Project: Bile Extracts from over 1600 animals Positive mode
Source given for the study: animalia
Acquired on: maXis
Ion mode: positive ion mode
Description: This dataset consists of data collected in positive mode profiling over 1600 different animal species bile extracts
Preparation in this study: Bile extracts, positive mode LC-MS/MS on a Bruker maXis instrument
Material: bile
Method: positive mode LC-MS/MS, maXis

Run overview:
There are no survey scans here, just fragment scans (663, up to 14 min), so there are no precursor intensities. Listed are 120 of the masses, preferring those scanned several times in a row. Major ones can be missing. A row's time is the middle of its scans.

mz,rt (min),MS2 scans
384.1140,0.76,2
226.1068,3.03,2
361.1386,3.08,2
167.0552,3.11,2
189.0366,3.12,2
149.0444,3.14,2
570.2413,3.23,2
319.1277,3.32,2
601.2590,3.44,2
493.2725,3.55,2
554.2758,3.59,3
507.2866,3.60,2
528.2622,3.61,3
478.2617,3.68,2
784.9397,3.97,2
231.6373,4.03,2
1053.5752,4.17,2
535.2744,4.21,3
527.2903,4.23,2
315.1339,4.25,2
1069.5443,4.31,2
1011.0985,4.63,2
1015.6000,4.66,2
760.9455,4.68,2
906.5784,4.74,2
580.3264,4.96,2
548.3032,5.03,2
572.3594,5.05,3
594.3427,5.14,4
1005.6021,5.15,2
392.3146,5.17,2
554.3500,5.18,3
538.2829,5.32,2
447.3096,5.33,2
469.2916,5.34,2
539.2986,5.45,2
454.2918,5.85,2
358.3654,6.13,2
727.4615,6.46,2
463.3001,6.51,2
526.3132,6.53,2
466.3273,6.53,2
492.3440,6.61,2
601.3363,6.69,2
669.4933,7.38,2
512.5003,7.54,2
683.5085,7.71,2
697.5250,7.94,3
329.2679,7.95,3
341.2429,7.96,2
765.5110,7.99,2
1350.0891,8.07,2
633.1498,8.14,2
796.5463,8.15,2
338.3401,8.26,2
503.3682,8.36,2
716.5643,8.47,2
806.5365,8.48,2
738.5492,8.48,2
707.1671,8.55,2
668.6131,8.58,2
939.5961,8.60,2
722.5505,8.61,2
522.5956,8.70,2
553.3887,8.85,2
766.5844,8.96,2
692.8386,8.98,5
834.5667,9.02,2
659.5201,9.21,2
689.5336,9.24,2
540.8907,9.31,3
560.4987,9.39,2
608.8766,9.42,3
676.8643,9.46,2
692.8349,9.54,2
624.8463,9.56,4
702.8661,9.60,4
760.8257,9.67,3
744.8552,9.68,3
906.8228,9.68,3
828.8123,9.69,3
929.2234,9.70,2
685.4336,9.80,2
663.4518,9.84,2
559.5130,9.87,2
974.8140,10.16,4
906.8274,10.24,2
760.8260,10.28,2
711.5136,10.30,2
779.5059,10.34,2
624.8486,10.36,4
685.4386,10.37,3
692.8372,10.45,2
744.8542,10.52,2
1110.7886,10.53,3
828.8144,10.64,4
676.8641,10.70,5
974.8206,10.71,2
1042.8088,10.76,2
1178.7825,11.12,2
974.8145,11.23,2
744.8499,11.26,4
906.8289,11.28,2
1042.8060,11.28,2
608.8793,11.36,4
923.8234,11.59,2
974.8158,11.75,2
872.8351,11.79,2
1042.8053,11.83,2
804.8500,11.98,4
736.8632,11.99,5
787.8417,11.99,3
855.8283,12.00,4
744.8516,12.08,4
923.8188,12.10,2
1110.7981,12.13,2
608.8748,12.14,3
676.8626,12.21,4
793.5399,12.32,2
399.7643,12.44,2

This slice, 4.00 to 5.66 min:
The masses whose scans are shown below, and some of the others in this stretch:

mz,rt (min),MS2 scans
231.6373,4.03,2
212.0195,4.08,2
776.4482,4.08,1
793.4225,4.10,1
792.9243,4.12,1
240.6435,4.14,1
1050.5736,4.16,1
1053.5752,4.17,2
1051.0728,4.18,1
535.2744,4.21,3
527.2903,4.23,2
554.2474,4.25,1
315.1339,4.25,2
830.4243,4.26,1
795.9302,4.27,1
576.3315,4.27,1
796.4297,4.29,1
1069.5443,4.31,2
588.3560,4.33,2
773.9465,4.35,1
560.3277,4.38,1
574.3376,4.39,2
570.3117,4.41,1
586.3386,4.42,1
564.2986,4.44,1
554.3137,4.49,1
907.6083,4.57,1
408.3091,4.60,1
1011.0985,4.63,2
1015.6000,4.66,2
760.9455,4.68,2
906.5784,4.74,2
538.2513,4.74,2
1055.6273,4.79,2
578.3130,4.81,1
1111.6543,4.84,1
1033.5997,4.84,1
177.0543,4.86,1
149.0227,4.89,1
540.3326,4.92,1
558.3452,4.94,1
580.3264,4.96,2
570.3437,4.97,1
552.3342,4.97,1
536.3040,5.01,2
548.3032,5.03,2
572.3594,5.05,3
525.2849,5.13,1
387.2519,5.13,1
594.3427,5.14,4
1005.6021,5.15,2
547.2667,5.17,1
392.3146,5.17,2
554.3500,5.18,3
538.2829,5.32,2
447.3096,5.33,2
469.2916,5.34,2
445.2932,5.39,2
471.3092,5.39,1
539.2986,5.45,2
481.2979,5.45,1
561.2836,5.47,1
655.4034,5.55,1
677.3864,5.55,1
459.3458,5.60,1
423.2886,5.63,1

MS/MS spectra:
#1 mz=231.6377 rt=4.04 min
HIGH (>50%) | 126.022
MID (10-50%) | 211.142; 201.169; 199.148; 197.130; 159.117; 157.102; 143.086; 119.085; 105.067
No confident formula. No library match.

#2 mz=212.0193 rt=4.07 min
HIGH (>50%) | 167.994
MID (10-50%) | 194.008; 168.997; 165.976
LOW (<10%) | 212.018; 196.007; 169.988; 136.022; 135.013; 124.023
Likely 2-(1,3-benzothiazol-2-ylsulfanyl)ethanol, OCCSc1nc2ccccc2s1 (C9H9NOS2, [M+H]+). Class: Benzothiazoles.
Structure candidates for C9H9NOS2 [M+H]+, most likely first:
- 2-(1,3-benzothiazol-2-ylsulfanyl)ethanol, OCCSc1nc2ccccc2s1: 73%
- 1-(1,3-benzothiazol-2-ylsulfanyl)ethanol, CC(O)Sc1nc2ccccc2s1: 3%
- 2-(2,1-benzothiazol-3-ylsulfanyl)ethanol, OCCSc1snc2ccccc12: 3%
- other: 21%
Peak formulas, by exact mass:
- 136.022 = C7H6NS+
- 165.976 = C7H4NS2+
- 167.994 = C7H6NS2+
- 194.008 = C9H8NS2+
- 212.018 = C9H10NOS2+ precursor

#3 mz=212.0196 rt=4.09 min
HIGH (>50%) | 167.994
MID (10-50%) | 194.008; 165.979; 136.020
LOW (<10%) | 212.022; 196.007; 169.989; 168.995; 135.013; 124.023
Likely 2-(1,3-benzothiazol-2-ylsulfanyl)ethanol, OCCSc1nc2ccccc2s1 (C9H9NOS2, [M+H]+). Class: Benzothiazoles.
Structure candidates for C9H9NOS2 [M+H]+, most likely first:
- 2-(1,3-benzothiazol-2-ylsulfanyl)ethanol, OCCSc1nc2ccccc2s1: 73%
- 1-(1,3-benzothiazol-2-ylsulfanyl)ethanol, CC(O)Sc1nc2ccccc2s1: 3%
- 2-(2,1-benzothiazol-3-ylsulfanyl)ethanol, OCCSc1snc2ccccc12: 3%
- other: 21%
Peak formulas, by exact mass:
- 124.023 = C6H6NS+
- 136.020 = C7H6NS+
- 165.979 = C7H4NS2+
- 167.994 = C7H6NS2+
- 194.008 = C9H8NS2+

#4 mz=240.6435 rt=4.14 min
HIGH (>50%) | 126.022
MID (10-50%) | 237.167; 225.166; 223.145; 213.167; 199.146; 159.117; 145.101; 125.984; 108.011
No confident formula. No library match.

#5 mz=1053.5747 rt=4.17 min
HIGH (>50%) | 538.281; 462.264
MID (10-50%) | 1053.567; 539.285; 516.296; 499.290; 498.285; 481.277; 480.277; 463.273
The ion is C52H90N2NaO14S2+. Class: Steroids and steroid derivatives.

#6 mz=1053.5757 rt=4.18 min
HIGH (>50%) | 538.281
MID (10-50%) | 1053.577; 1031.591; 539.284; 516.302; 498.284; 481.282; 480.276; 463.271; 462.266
The ion is C52H90N2NaO14S2+. Class: Steroids and steroid derivatives.

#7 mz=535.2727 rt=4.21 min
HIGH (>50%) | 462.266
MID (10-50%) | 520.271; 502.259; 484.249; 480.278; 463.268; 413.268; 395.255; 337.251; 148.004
Tentative composition C27H44NaO7S+. Another ion of the same compound would help confirm this.

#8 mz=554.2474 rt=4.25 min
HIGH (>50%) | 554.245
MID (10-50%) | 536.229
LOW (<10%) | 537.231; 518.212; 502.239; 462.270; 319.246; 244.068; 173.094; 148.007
Tentative composition C29H36N3O8+. A better scan would help confirm this.

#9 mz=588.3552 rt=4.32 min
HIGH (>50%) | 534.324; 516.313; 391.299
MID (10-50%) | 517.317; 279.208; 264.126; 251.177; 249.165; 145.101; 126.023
Losses from the precursor: 3 H2O to 534.324. Small ions: 145.101 C11H13+. No confident formula. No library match. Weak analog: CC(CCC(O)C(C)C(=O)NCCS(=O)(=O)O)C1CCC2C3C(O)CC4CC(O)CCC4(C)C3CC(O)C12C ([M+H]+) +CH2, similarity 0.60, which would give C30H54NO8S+.

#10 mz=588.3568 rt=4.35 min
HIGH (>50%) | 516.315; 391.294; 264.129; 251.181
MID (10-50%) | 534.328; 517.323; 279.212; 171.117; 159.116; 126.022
Tentative composition C30H51N3NaO7+. Another ion of the same compound would help confirm this.
Peak formulas, by exact mass:
- 159.116 = C12H15+
- 171.117 = C13H15+
- 251.181 = C19H23+
- 279.212 = C21H27+

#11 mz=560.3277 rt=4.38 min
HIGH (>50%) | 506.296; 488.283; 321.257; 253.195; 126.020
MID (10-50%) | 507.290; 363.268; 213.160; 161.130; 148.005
Tentative composition C28H50NO8S+. A better scan would help confirm this.
Structure candidates for C28H49NO8S [M+H]+, most likely first:
- CC(CCC(=O)N(CCO)CCS(=O)(=O)O)C1CCC2C3C(O)CC4CC(O)CCC4(C)C3CC(O)C12C: 10%
- COCC(CS(=O)(=O)O)NC(=O)CCC(C)C1CCC2C3C(O)CC4CC(O)CCC4(C)C3CC(O)C12C (in silico): 3%
- other: 87%
Peak formulas, by exact mass:
- 126.020 = C2H8NO3S+
- 148.005 = C4H6NO3S+
- 253.195 = C19H25+
- 488.283 = C28H42NO4S+
- 506.296 = C28H44NO5S+

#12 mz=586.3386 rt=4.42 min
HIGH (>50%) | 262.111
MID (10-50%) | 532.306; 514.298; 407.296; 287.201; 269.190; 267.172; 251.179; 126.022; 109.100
C30H52NO8S+; most likely C30H51NO8S as [M+H]+. No structure assigned. A better scan would help confirm this.
Structure candidates for C30H51NO8S [M+H]+, most likely first:
- CC(C=CC(C)C1CC(O)C2C1(C)CCC1C3(C)CCC(O)CC3C(O)CC12O)C(C)C(=O)NCCS(=O)(=O)O: 16%
- CC(C=CC(C)C1CC(O)C2C3CC(O)C4(O)CC(O)CCC4(C)C3CCC12C)C(C)C(O)=NCCS(=O)(=O)O: 11%
- other: 73%
Peak formulas, by exact mass:
- 109.100 = C8H13+
- 126.022 = C2H8NO3S+
- 251.179 = C19H23+
- 262.111 = C11H20NO4S+
- 267.172 = C19H23O+
- 514.298 = C30H44NO4S+
- 532.306 = C30H46NO5S+

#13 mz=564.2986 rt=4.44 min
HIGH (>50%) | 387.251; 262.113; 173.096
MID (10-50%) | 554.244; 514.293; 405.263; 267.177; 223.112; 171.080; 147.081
No confident formula. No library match.

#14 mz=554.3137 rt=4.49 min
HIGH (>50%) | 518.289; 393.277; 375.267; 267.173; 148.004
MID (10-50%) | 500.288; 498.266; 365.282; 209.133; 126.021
C29H48NO7S+; most likely C29H47NO7S as [M+H]+. No structure assigned. Class: Steroids and steroid derivatives.
Structure candidates for C29H47NO7S [M+H]+, most likely first:
- CC(CCCC(C)C1CCC2C3C(O)CC4=CC(=O)CCC4(C)C3CC(O)C12C)C(=O)NCCS(=O)(=O)O (in silico): 17%
- other: 83%
Peak formulas, by exact mass:
- 126.021 = C2H8NO3S+
- 209.133 = C16H17+
- 267.173 = C19H23O+
- 365.282 = C26H37O+
- 393.277 = C27H37O2+
- 518.289 = C29H44NO5S+

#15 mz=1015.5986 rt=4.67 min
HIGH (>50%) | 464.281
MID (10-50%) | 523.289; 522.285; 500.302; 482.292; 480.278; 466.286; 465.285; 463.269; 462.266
Tentative composition C54H88NaO16+. Another ion of the same compound would help confirm this.

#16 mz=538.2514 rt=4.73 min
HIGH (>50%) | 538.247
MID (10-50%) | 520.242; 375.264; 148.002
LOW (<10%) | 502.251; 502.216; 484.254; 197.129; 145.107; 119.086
Losses from the precursor: H2O to 520.242. Small ions: 145.107 C5H13N4O+. No confident formula. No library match.

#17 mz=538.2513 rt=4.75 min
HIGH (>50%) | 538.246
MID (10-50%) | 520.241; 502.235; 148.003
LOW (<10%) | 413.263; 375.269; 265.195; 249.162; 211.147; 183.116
Losses from the precursor: H2O to 520.241. Tentative formulas, best first: C29H36N3O7+ 0.11. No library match.

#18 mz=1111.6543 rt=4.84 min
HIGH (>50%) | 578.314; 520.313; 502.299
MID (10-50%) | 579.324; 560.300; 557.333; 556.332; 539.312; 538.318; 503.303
Tentative composition C58H99N2O14S2+. A better scan would help confirm this. Much of the strong signal is not assigned to this ion.

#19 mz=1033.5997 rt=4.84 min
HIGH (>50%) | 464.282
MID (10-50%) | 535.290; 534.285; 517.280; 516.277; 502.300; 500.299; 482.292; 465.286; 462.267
Tentative composition C52H91N2O14S2+. The selected precursor is its M+2 isotope peak.

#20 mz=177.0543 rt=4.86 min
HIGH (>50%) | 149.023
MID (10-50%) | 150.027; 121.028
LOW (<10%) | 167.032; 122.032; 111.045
[M+H-H2O]+ of C10H10O4; best candidate, uncertain: Monoethyl phthalate, CCOC(=O)c1ccccc1C(=O)O. Class: Benzene and substituted derivatives.
Structure candidates for C10H10O4 [M+H-H2O]+, most likely first:
- Monoethyl phthalate, CCOC(=O)c1ccccc1C(=O)O: 60%
- other: 40%
Peak formulas, by exact mass:
- 121.028 = C7H5O2+
- 149.023 = C8H5O3+

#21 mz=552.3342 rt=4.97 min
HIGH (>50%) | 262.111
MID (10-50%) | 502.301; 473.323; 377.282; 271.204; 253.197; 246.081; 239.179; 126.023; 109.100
The ion is C30H50NO6S+. Class: Steroids and steroid derivatives. A better scan would help confirm this.
Peak formulas, by exact mass:
- 109.100 = C8H13+
- 239.179 = C18H23+
- 246.081 = C10H16NO4S+
- 262.111 = C11H20NO4S+
- 271.204 = C19H27O+
- 377.282 = C27H37O+
- 473.323 = C29H45O5+
- 502.301 = C29H44NO4S+

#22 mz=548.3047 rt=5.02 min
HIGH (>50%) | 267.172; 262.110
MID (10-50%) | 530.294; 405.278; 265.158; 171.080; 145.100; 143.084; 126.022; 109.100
Tentative composition C28H47NNaO6S+. A better scan would help confirm this.
Structure candidates for C28H47NO6S [M+Na]+, most likely first:
- CC(CCC=CC(=O)NCCS(=O)(=O)O)C1CCC2C3C(O)CC4CC(O)CCC4(C)C3CCC12C: 15%
- other: 85%
Peak formulas, by exact mass:
- 109.100 = C8H13+
- 126.022 = C2H8NO3S+
- 530.294 = C28H45NNaO5S+

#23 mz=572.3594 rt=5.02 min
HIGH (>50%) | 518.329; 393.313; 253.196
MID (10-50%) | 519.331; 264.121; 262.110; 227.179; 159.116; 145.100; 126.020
C30H54NO7S+; most likely C30H53NO7S as [M+H]+. No structure assigned. Class: Steroids and steroid derivatives.
Structure candidates for C30H53NO7S [M+H]+, most likely first:
- CC(CCC(C)C1CCC2C3C(O)CC4CC(O)CCC4(C)C3CC(O)C12C)C(C)C(=O)NCCS(=O)(=O)O (in silico): 11%
- CC(C)C(CCC(C)C1CCC2C3C(O)CC4CC(O)CCC4(C)C3CC(O)C12C)C(=O)NCCS(=O)(=O)O (in silico): 3%
- other: 86%
Peak formulas, by exact mass:
- 126.020 = C2H8NO3S+
- 145.100 = C11H13+
- 159.116 = C12H15+
- 227.179 = C17H23+
- 262.110 = C11H20NO4S+
- 264.121 = C14H18NO4+
- 393.313 = C28H41O+
- 518.329 = C30H48NO4S+

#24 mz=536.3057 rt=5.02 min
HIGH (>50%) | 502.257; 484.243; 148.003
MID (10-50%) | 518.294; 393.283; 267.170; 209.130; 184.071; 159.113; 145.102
Losses from the precursor: H2O to 518.294. No confident formula. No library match.

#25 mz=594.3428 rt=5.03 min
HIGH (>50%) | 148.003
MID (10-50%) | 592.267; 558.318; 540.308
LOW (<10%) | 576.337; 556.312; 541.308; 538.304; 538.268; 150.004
Tentative composition C30H53NNaO7S+.
Peak formulas, by exact mass:
- 150.004 = C3H4NO6+
- 576.337 = C30H51NNaO6S+

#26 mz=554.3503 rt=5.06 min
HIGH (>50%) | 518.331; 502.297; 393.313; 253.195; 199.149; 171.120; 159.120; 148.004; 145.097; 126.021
Tentative composition C30H52NO6S+.
Peak formulas, by exact mass:
- 126.021 = C2H8NO3S+
- 159.120 = C9H19S+
- 171.120 = C10H19S+
- 199.149 = C15H19+
- 253.195 = C19H25+
- 393.313 = C28H41O+
- 502.297 = C29H44NO4S+
- 518.331 = C30H48NO4S+

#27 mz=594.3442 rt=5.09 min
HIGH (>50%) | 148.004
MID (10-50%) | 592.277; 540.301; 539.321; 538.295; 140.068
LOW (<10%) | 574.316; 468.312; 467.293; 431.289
C30H53NNaO7S+; most likely C30H53NO7S as [M+Na]+. No structure assigned. Class: Steroids and steroid derivatives. A better scan would help confirm this.
Structure candidates for C30H53NO7S [M+Na]+, most likely first:
- CC(CCC(C)C1CCC2C3C(O)CC4CC(O)CCC4(C)C3CC(O)C12C)C(C)C(=O)NCCS(=O)(=O)O (in silico): 9%
- CCC1C2CC(O)CCC2(C)C2CC(O)C3(C)C(C(C)CC(C)C(=O)NCCS(=O)(=O)O)CCC3C2C1(C)O: 4%
- CC(C)C(CCC(C)C1CCC2C3C(O)CC4CC(O)CCC4(C)C3CC(O)C12C)C(=O)NCCS(=O)(=O)O (in silico): 3%
- other: 84%
Peak formulas, by exact mass:
- 140.068 = C5H11NNaO2+

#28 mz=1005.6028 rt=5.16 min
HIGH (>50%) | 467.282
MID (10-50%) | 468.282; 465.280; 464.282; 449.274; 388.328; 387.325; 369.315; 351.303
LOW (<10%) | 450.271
C52H93O14S2+; most likely C26H46O7S as [2M+H]+. No structure assigned. Another ion of the same compound would help confirm this.
Peak formulas, by exact mass:
- 351.303 = C26H39+

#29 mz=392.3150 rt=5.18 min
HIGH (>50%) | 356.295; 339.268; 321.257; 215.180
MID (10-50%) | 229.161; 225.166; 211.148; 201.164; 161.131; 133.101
Tentatively CC(CCC(N)=O)C1CCC2C3CCC4CC(O)CCC4(C)C3CC(O)C12C or a related isomer (C24H41NO3, [M+H]+). Class: Steroids and steroid derivatives.
Structure candidates for C24H41NO3 [M+H]+, most likely first:
- CC(CCC(N)=O)C1CCC2C3CCC4CC(O)CCC4(C)C3CC(O)C12C: 38%
- CC(CCC(N)=O)C1CCC2C3C(O)CC4CC(O)CCC4(C)C3CCC12C: 11%
- other: 51%
Peak formulas, by exact mass:
- 133.101 = C10H13+
- 161.131 = C12H17+
- 201.164 = C15H21+
- 211.148 = C16H19+
- 215.180 = C16H23+
- 321.257 = C24H33+
- 339.268 = C24H35O+
- 356.295 = C24H38NO+

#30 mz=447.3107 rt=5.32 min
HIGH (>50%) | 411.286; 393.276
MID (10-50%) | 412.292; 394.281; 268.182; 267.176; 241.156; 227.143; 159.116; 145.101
[M+H]+ of C27H42O5; best candidate, uncertain: 7alpha,12alpha-dihydroxy-3-oxocholest-4-en-27-oic acid, CC(CCCC(C)C1CCC2C3C(O)CC4=CC(=O)CCC4(C)C3CC(O)C12C)C(=O)O. Class: Steroids and steroid derivatives.
Structure candidates for C27H42O5 [M+H]+, most likely first:
- 7alpha,12alpha-dihydroxy-3-oxocholest-4-en-27-oic acid, CC(CCCC(C)C1CCC2C3C(O)CC4=CC(=O)CCC4(C)C3CC(O)C12C)C(=O)O: 69%
- CC(CCC(=O)C(C)(C)O)C1CCC2C3C(O)CC4=CC(=O)CCC4(C)C3CC(O)C12C: 5%
- other: 26%
Peak formulas, by exact mass:
- 145.101 = C11H13+
- 159.116 = C12H15+
- 227.143 = C16H19O+
- 241.156 = C17H21O+
- 393.276 = C27H37O2+
- 411.286 = C27H39O3+

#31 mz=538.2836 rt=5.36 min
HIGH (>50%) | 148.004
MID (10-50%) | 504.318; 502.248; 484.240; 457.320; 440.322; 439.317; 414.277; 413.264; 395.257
Tentative composition C26H45NNaO7S+. Class: Steroids and steroid derivatives.
Peak formulas, by exact mass:
- 413.264 = C24H38NaO4+
- 414.277 = C24H41NNaOS+

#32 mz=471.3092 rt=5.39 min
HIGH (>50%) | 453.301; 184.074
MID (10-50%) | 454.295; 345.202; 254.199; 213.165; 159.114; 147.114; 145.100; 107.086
Losses from the precursor: H2O to 453.301. Small ions: 107.086 C8H11+. No confident formula. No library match.

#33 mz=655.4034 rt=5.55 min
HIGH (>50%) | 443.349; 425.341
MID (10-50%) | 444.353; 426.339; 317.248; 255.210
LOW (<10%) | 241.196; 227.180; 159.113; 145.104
The ion is C35H59O11+. A better scan would help confirm this.
Peak formulas, by exact mass:
- 227.180 = C17H23+
- 241.196 = C18H25+
- 255.210 = C19H27+
- 317.248 = C21H33O2+
- 425.341 = C29H45O2+
- 443.349 = C29H47O3+

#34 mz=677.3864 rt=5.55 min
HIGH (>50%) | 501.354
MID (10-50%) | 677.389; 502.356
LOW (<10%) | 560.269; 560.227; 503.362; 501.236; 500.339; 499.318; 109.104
Tentative composition C35H58NaO11+. Another ion of the same compound would help confirm this.
Peak formulas, by exact mass:
- 501.354 = C29H50NaO5+
- 677.389 = C35H58NaO11+ precursor

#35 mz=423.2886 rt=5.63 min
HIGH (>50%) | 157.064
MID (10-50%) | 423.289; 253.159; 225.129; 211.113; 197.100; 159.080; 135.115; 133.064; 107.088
Tentative composition C28H39O3+. Class: Steroids and steroid derivatives.
Peak formulas, by exact mass:
- 133.064 = C9H9O+
- 135.115 = C10H15+
- 157.064 = C11H9O+
- 159.080 = C11H11O+
- 211.113 = C15H15O+
- 225.129 = C16H17O+
- 253.159 = C18H21O+
- 423.289 = C28H39O3+ precursor

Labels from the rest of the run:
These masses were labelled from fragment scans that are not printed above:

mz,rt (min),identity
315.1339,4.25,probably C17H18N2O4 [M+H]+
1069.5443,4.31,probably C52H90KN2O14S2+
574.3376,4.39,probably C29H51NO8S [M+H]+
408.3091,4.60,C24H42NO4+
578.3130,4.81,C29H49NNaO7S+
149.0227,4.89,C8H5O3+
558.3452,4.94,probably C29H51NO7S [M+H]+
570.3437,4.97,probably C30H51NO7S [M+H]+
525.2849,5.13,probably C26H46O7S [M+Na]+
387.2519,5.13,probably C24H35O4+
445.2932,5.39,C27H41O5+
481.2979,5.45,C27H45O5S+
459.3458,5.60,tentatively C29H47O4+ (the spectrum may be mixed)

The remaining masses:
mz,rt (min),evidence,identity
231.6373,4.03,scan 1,unlabelled
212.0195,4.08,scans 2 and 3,"likely 2-(1,3-benzothiazol-2-ylsulfanyl)ethanol, C9H9NOS2 [M+H]+, usually a lab contaminant"
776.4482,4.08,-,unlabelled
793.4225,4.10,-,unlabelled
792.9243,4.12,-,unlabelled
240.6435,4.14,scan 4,unlabelled
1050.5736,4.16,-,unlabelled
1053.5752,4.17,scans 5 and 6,C52H90N2NaO14S2+
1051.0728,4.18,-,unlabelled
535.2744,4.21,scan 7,tentatively C27H44NaO7S+
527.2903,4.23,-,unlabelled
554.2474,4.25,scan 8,tentatively C29H36N3O8+
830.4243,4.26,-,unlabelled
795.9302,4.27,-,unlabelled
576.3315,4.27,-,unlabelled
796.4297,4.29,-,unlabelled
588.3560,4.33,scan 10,tentatively C30H51N3NaO7+
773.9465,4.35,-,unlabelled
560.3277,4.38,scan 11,tentatively C28H50NO8S+
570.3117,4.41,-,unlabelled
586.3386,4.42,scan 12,probably C30H51NO8S [M+H]+
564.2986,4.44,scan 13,unlabelled
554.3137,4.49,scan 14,probably C29H47NO7S [M+H]+
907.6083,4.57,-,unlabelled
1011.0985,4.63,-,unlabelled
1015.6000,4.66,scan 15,tentatively C54H88NaO16+
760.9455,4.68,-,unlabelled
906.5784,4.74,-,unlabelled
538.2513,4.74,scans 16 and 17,unlabelled
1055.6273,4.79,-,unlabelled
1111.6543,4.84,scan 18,tentatively C58H99N2O14S2+ (the spectrum may be mixed)
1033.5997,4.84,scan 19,perhaps an isotope peak of C52H91N2O14S2+
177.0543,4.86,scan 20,"tentatively Monoethyl phthalate, C10H10O4 [M+H-H2O]+, usually a lab contaminant"
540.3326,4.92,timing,probably [M+H-H2O]+ of the molecule that gives 558.3452 (C29H51NO7S)
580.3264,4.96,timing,probably [M+Na]+ of the molecule that gives 558.3452 (C29H51NO7S)
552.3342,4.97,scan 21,probably C30H50NO6S+
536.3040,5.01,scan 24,unlabelled
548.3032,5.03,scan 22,tentatively C28H47NNaO6S+
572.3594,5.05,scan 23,probably C30H53NO7S [M+H]+
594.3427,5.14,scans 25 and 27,probably C30H53NO7S [M+Na]+
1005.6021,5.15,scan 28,probably C26H46O7S [2M+H]+
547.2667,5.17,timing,probably [M+2Na-H]+ of the molecule that gives 525.2849 (C26H46O7S)
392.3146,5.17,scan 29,"tentatively CC(CCC(N)=O)C1CCC2C3CCC4CC(O)CCC4(C)C3CC(O)C12C or an isomer, C24H41NO3 [M+H]+"
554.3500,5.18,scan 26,tentatively C30H52NO6S+
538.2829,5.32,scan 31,tentatively C26H45NNaO7S+
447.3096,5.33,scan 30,"tentatively 7alpha,12alpha-dihydroxy-3-oxocholest-4-en-27-oic acid, C27H42O5 [M+H]+"
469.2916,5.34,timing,probably [M+Na]+ of the molecule that gives 447.3096 (C27H42O5)
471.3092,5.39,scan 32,unlabelled
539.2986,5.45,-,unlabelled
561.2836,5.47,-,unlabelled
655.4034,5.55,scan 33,probably C35H59O11+
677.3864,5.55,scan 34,tentatively C35H58NaO11+
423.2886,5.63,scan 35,tentatively C28H39O3+

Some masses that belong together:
- At 4.94 min, 3 masses probably come from one molecule, C29H51NO7S: 558.3452 [M+H]+, 580.3264 [M+Na]+ and 540.3326 [M+H-H2O]+.
- At 5.13 min, 2 masses probably come from one molecule, C26H46O7S: 525.2849 [M+Na]+ and 547.2667 [M+2Na-H]+.
- At 5.33 min, 2 masses probably come from one molecule, tentatively 7alpha,12alpha-dihydroxy-3-oxocholest-4-en-27-oic acid (C27H42O5): 447.3096 [M+H]+ and 469.2916 [M+Na]+.